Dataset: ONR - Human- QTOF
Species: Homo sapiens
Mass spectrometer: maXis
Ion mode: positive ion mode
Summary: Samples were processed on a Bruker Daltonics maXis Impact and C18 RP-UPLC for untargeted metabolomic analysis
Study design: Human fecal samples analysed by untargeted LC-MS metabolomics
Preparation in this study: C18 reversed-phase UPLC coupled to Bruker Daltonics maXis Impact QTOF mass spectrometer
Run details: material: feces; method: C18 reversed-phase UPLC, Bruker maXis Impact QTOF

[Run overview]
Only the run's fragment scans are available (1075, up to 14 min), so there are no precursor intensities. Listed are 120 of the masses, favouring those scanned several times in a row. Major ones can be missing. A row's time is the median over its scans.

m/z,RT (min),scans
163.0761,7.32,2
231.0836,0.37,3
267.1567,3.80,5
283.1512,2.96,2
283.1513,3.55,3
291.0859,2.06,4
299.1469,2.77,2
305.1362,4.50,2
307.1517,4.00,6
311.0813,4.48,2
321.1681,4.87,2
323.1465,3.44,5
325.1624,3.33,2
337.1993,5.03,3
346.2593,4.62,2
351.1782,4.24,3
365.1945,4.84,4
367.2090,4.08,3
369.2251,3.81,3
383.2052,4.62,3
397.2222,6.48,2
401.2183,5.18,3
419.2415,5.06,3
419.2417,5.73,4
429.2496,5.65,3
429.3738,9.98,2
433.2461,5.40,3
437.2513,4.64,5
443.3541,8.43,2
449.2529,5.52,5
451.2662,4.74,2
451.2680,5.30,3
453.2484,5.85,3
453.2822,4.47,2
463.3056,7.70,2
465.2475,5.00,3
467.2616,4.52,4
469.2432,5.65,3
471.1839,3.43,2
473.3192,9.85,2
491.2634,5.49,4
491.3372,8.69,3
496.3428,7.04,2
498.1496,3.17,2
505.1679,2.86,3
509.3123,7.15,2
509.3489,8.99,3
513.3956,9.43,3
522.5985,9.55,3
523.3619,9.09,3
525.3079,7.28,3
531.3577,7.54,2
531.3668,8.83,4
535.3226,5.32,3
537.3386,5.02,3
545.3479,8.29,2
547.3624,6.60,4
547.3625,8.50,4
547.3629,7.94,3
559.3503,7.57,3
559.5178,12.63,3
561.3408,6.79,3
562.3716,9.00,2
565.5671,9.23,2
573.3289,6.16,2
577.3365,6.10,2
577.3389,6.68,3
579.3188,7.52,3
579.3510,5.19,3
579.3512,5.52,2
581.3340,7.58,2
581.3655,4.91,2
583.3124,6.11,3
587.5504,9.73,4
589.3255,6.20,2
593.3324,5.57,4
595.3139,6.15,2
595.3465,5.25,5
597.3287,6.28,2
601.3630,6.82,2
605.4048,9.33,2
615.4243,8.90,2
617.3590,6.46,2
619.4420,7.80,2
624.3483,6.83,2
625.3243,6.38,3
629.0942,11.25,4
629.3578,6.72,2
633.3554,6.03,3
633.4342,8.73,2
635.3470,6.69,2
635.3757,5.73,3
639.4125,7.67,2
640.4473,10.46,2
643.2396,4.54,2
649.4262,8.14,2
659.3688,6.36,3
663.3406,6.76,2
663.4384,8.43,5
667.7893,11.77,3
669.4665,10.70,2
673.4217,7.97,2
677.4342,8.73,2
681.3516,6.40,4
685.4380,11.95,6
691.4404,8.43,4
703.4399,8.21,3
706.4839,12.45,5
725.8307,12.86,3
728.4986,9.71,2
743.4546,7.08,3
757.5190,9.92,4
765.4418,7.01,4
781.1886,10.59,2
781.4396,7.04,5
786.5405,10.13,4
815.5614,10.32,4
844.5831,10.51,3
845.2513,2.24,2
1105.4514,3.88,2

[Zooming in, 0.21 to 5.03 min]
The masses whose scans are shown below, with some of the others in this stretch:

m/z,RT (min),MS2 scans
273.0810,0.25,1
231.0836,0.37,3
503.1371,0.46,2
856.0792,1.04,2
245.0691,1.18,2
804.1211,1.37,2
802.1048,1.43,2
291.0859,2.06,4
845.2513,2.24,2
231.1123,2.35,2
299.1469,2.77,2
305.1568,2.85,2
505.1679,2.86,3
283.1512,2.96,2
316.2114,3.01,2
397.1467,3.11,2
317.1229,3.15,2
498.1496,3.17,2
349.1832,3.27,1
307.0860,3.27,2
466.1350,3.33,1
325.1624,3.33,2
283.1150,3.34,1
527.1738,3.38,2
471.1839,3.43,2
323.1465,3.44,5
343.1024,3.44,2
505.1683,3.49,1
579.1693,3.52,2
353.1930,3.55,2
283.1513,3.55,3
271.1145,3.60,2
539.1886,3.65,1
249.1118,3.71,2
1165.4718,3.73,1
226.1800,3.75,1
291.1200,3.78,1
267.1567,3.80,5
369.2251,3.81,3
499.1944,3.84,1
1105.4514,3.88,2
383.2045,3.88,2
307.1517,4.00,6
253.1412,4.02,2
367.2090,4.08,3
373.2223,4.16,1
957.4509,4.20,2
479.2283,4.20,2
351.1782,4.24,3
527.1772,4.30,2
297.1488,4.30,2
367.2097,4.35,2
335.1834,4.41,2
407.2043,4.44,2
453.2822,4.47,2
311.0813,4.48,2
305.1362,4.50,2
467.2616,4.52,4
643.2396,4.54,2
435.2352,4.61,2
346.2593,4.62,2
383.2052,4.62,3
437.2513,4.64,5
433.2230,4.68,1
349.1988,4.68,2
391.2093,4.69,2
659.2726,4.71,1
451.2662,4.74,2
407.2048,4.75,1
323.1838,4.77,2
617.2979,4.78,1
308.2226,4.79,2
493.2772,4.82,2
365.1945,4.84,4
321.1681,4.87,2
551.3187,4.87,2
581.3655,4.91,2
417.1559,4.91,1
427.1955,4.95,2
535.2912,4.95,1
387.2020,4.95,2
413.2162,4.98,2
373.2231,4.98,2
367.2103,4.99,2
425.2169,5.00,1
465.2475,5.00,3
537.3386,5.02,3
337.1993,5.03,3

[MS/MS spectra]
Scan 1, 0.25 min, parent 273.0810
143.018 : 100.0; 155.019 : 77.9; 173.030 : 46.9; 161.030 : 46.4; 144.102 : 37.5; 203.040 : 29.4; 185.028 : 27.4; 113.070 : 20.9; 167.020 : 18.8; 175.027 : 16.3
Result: No formula scored well. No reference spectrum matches.

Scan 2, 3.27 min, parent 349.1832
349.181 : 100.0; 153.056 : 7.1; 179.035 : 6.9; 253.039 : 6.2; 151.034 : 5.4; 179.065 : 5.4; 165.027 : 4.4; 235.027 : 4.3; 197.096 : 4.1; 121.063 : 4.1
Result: The ion is C14H30NaO8+. Another ion of the same compound would help confirm this.

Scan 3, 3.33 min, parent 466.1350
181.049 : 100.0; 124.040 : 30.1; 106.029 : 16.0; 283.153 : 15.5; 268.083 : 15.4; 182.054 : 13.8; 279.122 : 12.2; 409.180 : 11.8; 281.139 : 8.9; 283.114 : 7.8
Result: Best ion formula, uncertain: C21H24NO11+.
Assigned peaks: 106.029 C6H4NO+ | 124.040 C6H6NO2+ | 181.049 C9H9O4+ | 268.083 C12H14NO6+ | 279.122 C15H19O5+ | 281.139 C15H21O5+

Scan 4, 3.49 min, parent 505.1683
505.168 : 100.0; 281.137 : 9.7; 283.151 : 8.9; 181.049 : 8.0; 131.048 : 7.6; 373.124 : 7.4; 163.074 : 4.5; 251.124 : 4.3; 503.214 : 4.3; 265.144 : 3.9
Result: Losses from the precursor: C5H8O4 to 373.124. Ranked ion formulas (unconfirmed): C20H29N2O13+, score 0.11. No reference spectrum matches.

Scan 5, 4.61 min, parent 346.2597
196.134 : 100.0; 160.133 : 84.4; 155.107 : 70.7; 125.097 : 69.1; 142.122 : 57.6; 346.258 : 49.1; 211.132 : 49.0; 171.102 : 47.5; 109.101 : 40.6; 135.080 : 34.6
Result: Ion C18H36NO5+, likely [M+H]+ of C18H35NO5; structure open.
Assigned peaks: 109.101 C8H13+ | 135.080 C9H11O+ | 142.122 C8H16NO+ | 155.107 C9H15O2+ | 160.133 C8H18NO2+ | 171.102 C9H15O3+ | 346.258 C18H36NO5+ (precursor)

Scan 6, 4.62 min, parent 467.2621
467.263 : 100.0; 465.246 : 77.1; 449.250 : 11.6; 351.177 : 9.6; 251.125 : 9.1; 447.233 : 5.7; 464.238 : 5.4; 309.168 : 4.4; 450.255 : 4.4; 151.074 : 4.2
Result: Best ion formula, uncertain: C23H40NaO8+. This spectrum alone may not be enough to confirm it.

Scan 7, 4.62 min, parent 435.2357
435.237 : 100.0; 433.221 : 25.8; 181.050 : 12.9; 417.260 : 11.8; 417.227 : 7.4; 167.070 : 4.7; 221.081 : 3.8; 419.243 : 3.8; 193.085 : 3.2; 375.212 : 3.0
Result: Best ion formula, uncertain: C22H36NaO7+. A better scan would help confirm this.

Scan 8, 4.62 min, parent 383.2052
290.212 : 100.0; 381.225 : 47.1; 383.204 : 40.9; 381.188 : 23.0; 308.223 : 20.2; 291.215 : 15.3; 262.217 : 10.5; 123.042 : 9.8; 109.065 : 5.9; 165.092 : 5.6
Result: Best ion formula, uncertain: C18H32NaO7+. A better scan would help confirm this.

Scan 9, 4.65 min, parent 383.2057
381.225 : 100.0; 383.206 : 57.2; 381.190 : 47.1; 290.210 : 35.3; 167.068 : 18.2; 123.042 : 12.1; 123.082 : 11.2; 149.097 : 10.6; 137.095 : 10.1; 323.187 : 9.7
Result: Best ion formula, uncertain: C18H32NaO7+. A better scan would help confirm this.

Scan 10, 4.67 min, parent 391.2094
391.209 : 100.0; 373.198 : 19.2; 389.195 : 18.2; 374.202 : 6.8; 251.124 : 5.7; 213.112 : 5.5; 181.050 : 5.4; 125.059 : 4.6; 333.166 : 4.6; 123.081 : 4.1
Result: Best ion formula, uncertain: C20H32NaO6+.
Assigned peaks: 123.081 C8H11O+ | 125.059 C7H9O2+ | 181.050 C9H9O4+ | 251.124 C12H20NaO4+ | 333.166 C17H26NaO5+ (loss of C3H6O) | 373.198 C20H30NaO5+ (loss of H2O) | 391.209 C20H32NaO6+ (precursor)

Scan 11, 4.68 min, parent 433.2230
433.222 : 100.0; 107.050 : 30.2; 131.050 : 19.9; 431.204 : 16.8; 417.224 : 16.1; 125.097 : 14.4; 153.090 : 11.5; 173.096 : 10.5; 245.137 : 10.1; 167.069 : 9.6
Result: Best ion formula, uncertain: C24H33O7+.
Assigned peaks: 107.050 C7H7O+ | 131.050 C9H7O+ | 153.090 C9H13O2+ | 167.069 C9H11O3+ | 173.096 C12H13O+ | 245.137 C12H21O5+ | 433.222 C24H33O7+ (precursor)

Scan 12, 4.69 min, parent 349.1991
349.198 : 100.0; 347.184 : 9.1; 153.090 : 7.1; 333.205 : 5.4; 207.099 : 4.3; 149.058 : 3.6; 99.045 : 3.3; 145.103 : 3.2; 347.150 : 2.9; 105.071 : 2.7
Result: Ranked ion formulas (unconfirmed): C15H29N2O7+, score 0.21. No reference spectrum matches.

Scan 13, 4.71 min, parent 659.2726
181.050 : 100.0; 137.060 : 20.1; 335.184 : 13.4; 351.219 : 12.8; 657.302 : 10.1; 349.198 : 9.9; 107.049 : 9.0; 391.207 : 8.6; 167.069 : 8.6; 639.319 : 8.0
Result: Ion C34H43O13+, likely [M+H]+ of C34H42O13; structure open. A better scan would help confirm this.
Chance of each structure for C34H42O13 [M+H]+: COc1cc(C(=O)OCC2OC(OC(CCc3ccc(O)cc3)CC(O)CCc3ccc(O)cc3)C(O)C(O)C2O)cc(OC)c1O (in silico) 0.14 | not listed 0.86
Assigned peaks: 107.049 C7H7O+ | 137.060 C8H9O2+ | 167.069 C9H11O3+ | 181.050 C9H9O4+ | 335.184 C19H27O5+ | 351.219 C20H31O5+ | 391.207 C22H31O6+

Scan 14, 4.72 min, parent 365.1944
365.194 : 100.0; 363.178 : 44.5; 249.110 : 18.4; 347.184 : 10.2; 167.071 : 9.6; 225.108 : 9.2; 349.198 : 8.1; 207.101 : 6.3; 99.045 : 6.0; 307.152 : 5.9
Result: Ion C18H30NaO6+, likely [M+Na]+ of C18H30O6; structure open.
Assigned peaks: 99.045 C5H7O2+ | 167.071 C9H11O3+ | 225.108 C10H18NaO4+ | 249.110 C12H18NaO4+ | 347.184 C18H28NaO5+ (loss of H2O) | 365.194 C18H30NaO6+ (precursor)

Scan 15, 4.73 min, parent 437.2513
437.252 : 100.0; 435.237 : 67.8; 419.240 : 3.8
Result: Best ion formula, uncertain: C22H38NaO7+.

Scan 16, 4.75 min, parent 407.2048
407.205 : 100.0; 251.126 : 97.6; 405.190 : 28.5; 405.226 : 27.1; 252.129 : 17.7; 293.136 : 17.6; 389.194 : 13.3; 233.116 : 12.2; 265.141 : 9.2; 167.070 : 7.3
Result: Best ion formula, uncertain: C20H32NaO7+.
Assigned peaks: 389.194 C20H30NaO6+ (loss of H2O) | 407.205 C20H32NaO7+ (precursor)

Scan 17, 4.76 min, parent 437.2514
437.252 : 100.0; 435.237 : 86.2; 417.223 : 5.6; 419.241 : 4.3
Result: Ranked ion formulas (unconfirmed): C19H37N2O9+, score 0.18. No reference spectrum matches.

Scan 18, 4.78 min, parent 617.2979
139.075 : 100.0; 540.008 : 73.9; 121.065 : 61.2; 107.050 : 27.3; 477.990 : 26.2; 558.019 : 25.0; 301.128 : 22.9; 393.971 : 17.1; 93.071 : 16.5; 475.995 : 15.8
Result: Best ion formula, uncertain: C33H45O11+.
Assigned peaks: 93.071 C7H9+ | 107.050 C7H7O+ | 121.065 C8H9O+ | 139.075 C8H11O2+ | 301.128 C14H21O7+

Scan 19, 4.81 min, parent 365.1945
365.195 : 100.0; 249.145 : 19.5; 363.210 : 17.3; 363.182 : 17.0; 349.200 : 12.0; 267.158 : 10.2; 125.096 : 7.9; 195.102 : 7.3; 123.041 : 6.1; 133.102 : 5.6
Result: Ion C18H30NaO6+, likely [M+Na]+ of C18H30O6; structure open. A better scan would help confirm this.
Assigned peaks: 123.041 C5H8NaO2+ | 133.102 C10H13+ | 195.102 C11H15O3+ | 249.145 C13H22NaO3+ | 365.195 C18H30NaO6+ (precursor)

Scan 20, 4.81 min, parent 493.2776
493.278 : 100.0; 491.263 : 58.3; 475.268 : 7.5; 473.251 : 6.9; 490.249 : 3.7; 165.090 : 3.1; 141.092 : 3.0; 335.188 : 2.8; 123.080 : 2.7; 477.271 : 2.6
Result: Losses from the precursor: H2O to 475.268. Ranked ion formulas (unconfirmed): C22H41N2O10+, score 0.26; C25H42NaO8+, score 0.24. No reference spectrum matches.

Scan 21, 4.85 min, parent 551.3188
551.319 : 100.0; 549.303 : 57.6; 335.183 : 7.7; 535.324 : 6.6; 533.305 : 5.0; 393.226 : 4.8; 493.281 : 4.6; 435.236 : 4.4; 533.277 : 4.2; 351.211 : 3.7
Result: Ranked ion formulas (unconfirmed): C34H47O4S+, score 0.12. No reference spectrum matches.

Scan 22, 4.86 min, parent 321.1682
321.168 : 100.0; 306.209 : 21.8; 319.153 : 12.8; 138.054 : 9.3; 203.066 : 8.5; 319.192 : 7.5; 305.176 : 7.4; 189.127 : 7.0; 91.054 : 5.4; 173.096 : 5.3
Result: Best ion formula, uncertain: C16H26NaO5+. A better scan would help confirm this.
Assigned peaks: 91.054 C7H7+ | 173.096 C12H13O+ | 203.066 C10H12NaO3+ | 321.168 C16H26NaO5+ (precursor)

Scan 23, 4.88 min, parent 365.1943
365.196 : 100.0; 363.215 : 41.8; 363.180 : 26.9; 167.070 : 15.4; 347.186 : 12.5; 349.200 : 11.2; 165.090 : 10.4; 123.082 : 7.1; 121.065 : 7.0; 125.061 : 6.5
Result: Ion C18H30NaO6+, likely [M+Na]+ of C18H30O6; structure open. A better scan would help confirm this.
Assigned peaks: 121.065 C8H9O+ | 123.082 C8H11O+ | 125.061 C7H9O2+ | 167.070 C9H11O3+ | 347.186 C18H28NaO5+ (loss of H2O) | 365.196 C18H30NaO6+ (precursor)

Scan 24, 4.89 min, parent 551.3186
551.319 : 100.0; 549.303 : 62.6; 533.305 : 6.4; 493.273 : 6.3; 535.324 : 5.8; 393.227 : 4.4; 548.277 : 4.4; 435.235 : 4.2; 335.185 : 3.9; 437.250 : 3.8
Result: Losses from the precursor: H2O to 533.305. Ranked ion formulas (unconfirmed): C25H47N2O11+, score 0.23. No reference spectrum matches.

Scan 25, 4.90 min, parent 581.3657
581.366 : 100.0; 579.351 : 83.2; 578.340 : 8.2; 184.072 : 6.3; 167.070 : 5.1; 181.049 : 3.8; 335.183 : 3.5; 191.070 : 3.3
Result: Ranked ion formulas (unconfirmed): C32H53O9+, score 0.12. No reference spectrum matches.

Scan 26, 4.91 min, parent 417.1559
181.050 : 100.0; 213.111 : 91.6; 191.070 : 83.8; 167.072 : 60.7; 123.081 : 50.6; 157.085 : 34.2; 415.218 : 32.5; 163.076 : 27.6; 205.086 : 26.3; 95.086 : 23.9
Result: Ranked ion formulas (unconfirmed): C22H25O8+, score 0.29. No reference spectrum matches.

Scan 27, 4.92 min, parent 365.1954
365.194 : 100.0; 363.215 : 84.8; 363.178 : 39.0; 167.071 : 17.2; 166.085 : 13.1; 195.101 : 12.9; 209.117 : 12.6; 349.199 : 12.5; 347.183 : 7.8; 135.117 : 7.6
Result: Best ion formula, uncertain: C18H30NaO6+. A better scan would help confirm this.

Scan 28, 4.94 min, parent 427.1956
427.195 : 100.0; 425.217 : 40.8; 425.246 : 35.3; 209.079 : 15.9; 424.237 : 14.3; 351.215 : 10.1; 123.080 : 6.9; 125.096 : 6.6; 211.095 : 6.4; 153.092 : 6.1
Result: No formula scored well. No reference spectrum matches.

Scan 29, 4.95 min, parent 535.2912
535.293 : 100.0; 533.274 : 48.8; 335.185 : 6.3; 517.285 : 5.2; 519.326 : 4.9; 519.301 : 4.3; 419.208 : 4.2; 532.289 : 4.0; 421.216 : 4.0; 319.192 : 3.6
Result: Ranked ion formulas (unconfirmed): C29H43O9+, score 0.31. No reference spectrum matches.

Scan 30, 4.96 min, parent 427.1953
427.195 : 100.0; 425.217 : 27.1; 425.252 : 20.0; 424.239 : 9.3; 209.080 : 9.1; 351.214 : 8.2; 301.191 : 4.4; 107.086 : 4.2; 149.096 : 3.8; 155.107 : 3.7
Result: Best ion formula, uncertain: C19H32NaO9+. This spectrum alone may not be enough to confirm it.
Assigned peaks: 107.086 C8H11+ | 149.096 C10H13O+ | 155.107 C9H15O2+ | 427.195 C19H32NaO9+ (precursor)

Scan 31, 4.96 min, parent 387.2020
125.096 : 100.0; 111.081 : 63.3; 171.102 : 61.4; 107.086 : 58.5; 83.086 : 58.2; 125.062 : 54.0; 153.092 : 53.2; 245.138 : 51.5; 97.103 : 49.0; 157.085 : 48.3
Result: By mass alone: 107.086 C8H11+, 97.103 C7H13+, 83.086 C6H11+. Ranked ion formulas (unconfirmed): C20H27N4O4+, score 0.21. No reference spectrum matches.

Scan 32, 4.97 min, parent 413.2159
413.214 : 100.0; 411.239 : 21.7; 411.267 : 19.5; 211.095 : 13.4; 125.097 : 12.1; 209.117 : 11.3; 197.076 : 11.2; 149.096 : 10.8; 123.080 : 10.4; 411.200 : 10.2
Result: No formula scored well. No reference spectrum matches.

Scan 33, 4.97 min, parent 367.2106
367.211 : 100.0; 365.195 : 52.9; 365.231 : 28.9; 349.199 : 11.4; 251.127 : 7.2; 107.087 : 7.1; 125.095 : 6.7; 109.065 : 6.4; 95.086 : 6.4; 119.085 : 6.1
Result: The ion is C18H32NaO6+. A better scan would help confirm this.

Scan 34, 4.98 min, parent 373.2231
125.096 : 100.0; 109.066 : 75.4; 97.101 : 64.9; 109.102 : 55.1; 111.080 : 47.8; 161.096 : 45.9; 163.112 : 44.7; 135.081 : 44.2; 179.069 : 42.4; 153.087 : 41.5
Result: Ranked ion formulas (unconfirmed): C19H33O7+, score 0.61. If right, neutral C19H32O7, [M+H]+. Under C19H33O7+: peaks explained: 179.069 C10H11O3+, 163.112 C11H15O+, 161.096 C11H13O+, 135.081 C9H11O+, 111.080 C7H11O+, 109.102 C8H13+, 109.066 C7H9O+, 97.101 C7H13+. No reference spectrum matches.

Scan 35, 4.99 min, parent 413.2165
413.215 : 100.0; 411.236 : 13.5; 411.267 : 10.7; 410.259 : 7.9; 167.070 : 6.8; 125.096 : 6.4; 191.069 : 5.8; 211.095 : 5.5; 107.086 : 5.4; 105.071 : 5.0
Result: By mass alone: 107.086 C8H11+. No formula scored well. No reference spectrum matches.

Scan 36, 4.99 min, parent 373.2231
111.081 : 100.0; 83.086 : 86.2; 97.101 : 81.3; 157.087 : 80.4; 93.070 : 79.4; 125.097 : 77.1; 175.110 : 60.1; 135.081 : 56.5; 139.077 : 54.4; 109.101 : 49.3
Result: Ranked ion formulas (unconfirmed): C19H33O7+, score 0.62. If right, neutral C19H32O7, [M+H]+. Under C19H33O7+: assigned ions: 175.110 C12H15O+, 157.087 C8H13O3+, 139.077 C8H11O2+, 135.081 C9H11O+, 111.081 C7H11O+, 109.101 C8H13+, 97.101 C7H13+, 93.070 C7H9+, 83.086 C6H11+. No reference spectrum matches.

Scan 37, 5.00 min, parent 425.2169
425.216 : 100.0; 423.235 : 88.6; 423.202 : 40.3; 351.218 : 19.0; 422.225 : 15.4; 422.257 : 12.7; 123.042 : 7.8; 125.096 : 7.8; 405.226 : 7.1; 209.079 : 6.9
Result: Losses from the precursor: C2H2O3 to 351.218. No formula scored well. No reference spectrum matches.

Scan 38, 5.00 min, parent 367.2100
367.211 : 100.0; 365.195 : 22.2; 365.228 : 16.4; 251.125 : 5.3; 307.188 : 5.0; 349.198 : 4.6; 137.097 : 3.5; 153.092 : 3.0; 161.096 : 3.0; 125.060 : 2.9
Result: The ion is C18H32NaO6+. A better scan would help confirm this.

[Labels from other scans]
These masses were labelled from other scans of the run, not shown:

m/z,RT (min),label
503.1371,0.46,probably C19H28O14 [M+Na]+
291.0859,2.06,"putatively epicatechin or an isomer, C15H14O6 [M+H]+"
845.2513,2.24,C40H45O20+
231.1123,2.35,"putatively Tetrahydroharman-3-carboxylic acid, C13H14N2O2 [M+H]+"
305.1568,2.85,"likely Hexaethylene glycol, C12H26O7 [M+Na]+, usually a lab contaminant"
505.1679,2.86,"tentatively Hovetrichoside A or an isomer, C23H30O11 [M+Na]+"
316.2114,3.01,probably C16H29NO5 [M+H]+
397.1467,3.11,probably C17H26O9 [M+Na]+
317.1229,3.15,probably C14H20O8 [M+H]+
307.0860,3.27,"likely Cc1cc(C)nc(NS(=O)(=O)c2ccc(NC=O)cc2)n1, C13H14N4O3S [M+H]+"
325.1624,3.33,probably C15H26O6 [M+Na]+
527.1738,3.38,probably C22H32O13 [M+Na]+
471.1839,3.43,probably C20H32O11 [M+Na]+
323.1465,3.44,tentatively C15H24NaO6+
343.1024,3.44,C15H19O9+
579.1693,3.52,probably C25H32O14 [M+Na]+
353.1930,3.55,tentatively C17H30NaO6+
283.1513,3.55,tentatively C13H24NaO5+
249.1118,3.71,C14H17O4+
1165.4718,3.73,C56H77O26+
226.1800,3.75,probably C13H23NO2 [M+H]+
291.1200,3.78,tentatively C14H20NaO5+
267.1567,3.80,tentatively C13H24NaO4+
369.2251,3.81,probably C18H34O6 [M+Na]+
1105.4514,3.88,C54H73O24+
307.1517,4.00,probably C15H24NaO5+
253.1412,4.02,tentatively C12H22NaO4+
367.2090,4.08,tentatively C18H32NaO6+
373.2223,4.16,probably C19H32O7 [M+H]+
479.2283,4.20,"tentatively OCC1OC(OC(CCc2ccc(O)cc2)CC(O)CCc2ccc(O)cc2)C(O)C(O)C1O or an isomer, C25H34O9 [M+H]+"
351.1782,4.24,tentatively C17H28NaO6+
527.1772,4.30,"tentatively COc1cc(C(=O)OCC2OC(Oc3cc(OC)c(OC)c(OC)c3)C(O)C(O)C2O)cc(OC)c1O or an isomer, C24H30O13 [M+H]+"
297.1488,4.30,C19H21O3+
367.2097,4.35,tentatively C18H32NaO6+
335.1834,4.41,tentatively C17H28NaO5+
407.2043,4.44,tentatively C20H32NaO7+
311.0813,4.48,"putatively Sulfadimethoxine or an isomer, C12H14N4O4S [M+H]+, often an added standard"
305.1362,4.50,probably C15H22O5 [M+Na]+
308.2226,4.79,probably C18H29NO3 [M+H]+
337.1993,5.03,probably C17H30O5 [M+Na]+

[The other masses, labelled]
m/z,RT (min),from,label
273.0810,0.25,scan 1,unknown
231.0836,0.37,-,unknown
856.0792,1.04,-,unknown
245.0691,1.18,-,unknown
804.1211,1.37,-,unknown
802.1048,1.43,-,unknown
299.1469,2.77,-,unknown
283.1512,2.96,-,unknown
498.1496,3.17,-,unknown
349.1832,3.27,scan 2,probably C14H30NaO8+
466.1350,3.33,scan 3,tentatively C21H24NO11+
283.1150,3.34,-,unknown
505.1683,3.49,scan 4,unknown
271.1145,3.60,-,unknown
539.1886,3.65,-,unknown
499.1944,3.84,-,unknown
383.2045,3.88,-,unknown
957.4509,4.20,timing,probably [2M+H]+ of the molecule that gives 479.2283 (C25H34O9)
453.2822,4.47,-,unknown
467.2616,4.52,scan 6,tentatively C23H40NaO8+
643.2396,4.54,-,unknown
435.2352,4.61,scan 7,tentatively C22H36NaO7+
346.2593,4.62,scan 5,probably C18H35NO5 [M+H]+
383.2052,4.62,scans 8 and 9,tentatively C18H32NaO7+
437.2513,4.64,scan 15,tentatively C22H38NaO7+
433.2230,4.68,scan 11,tentatively C24H33O7+
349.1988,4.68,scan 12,unknown
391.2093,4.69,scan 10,tentatively C20H32NaO6+
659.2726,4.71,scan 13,probably C34H42O13 [M+H]+
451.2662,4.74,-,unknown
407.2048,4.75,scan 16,tentatively C20H32NaO7+
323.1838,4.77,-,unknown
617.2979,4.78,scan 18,tentatively C33H45O11+
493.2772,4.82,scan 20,unknown
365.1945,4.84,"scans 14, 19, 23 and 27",probably C18H30O6 [M+Na]+
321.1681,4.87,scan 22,tentatively C16H26NaO5+
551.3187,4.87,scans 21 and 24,unknown
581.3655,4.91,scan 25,unknown
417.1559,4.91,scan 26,unknown
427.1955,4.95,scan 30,tentatively C19H32NaO9+
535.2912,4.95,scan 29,unknown
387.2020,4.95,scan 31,unknown
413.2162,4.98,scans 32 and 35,unknown
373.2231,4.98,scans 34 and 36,unknown
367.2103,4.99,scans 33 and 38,probably C18H32NaO6+
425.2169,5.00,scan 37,unknown
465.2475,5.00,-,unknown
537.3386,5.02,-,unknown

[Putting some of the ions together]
- At 4.20 min, 2 masses probably come from one molecule, tentatively OCC1OC(OC(CCc2ccc(O)cc2)CC(O)CCc2ccc(O)cc2)C(O)C(O)C1O or an isomer (C25H34O9): 479.2283 [M+H]+ and 957.4509 [2M+H]+.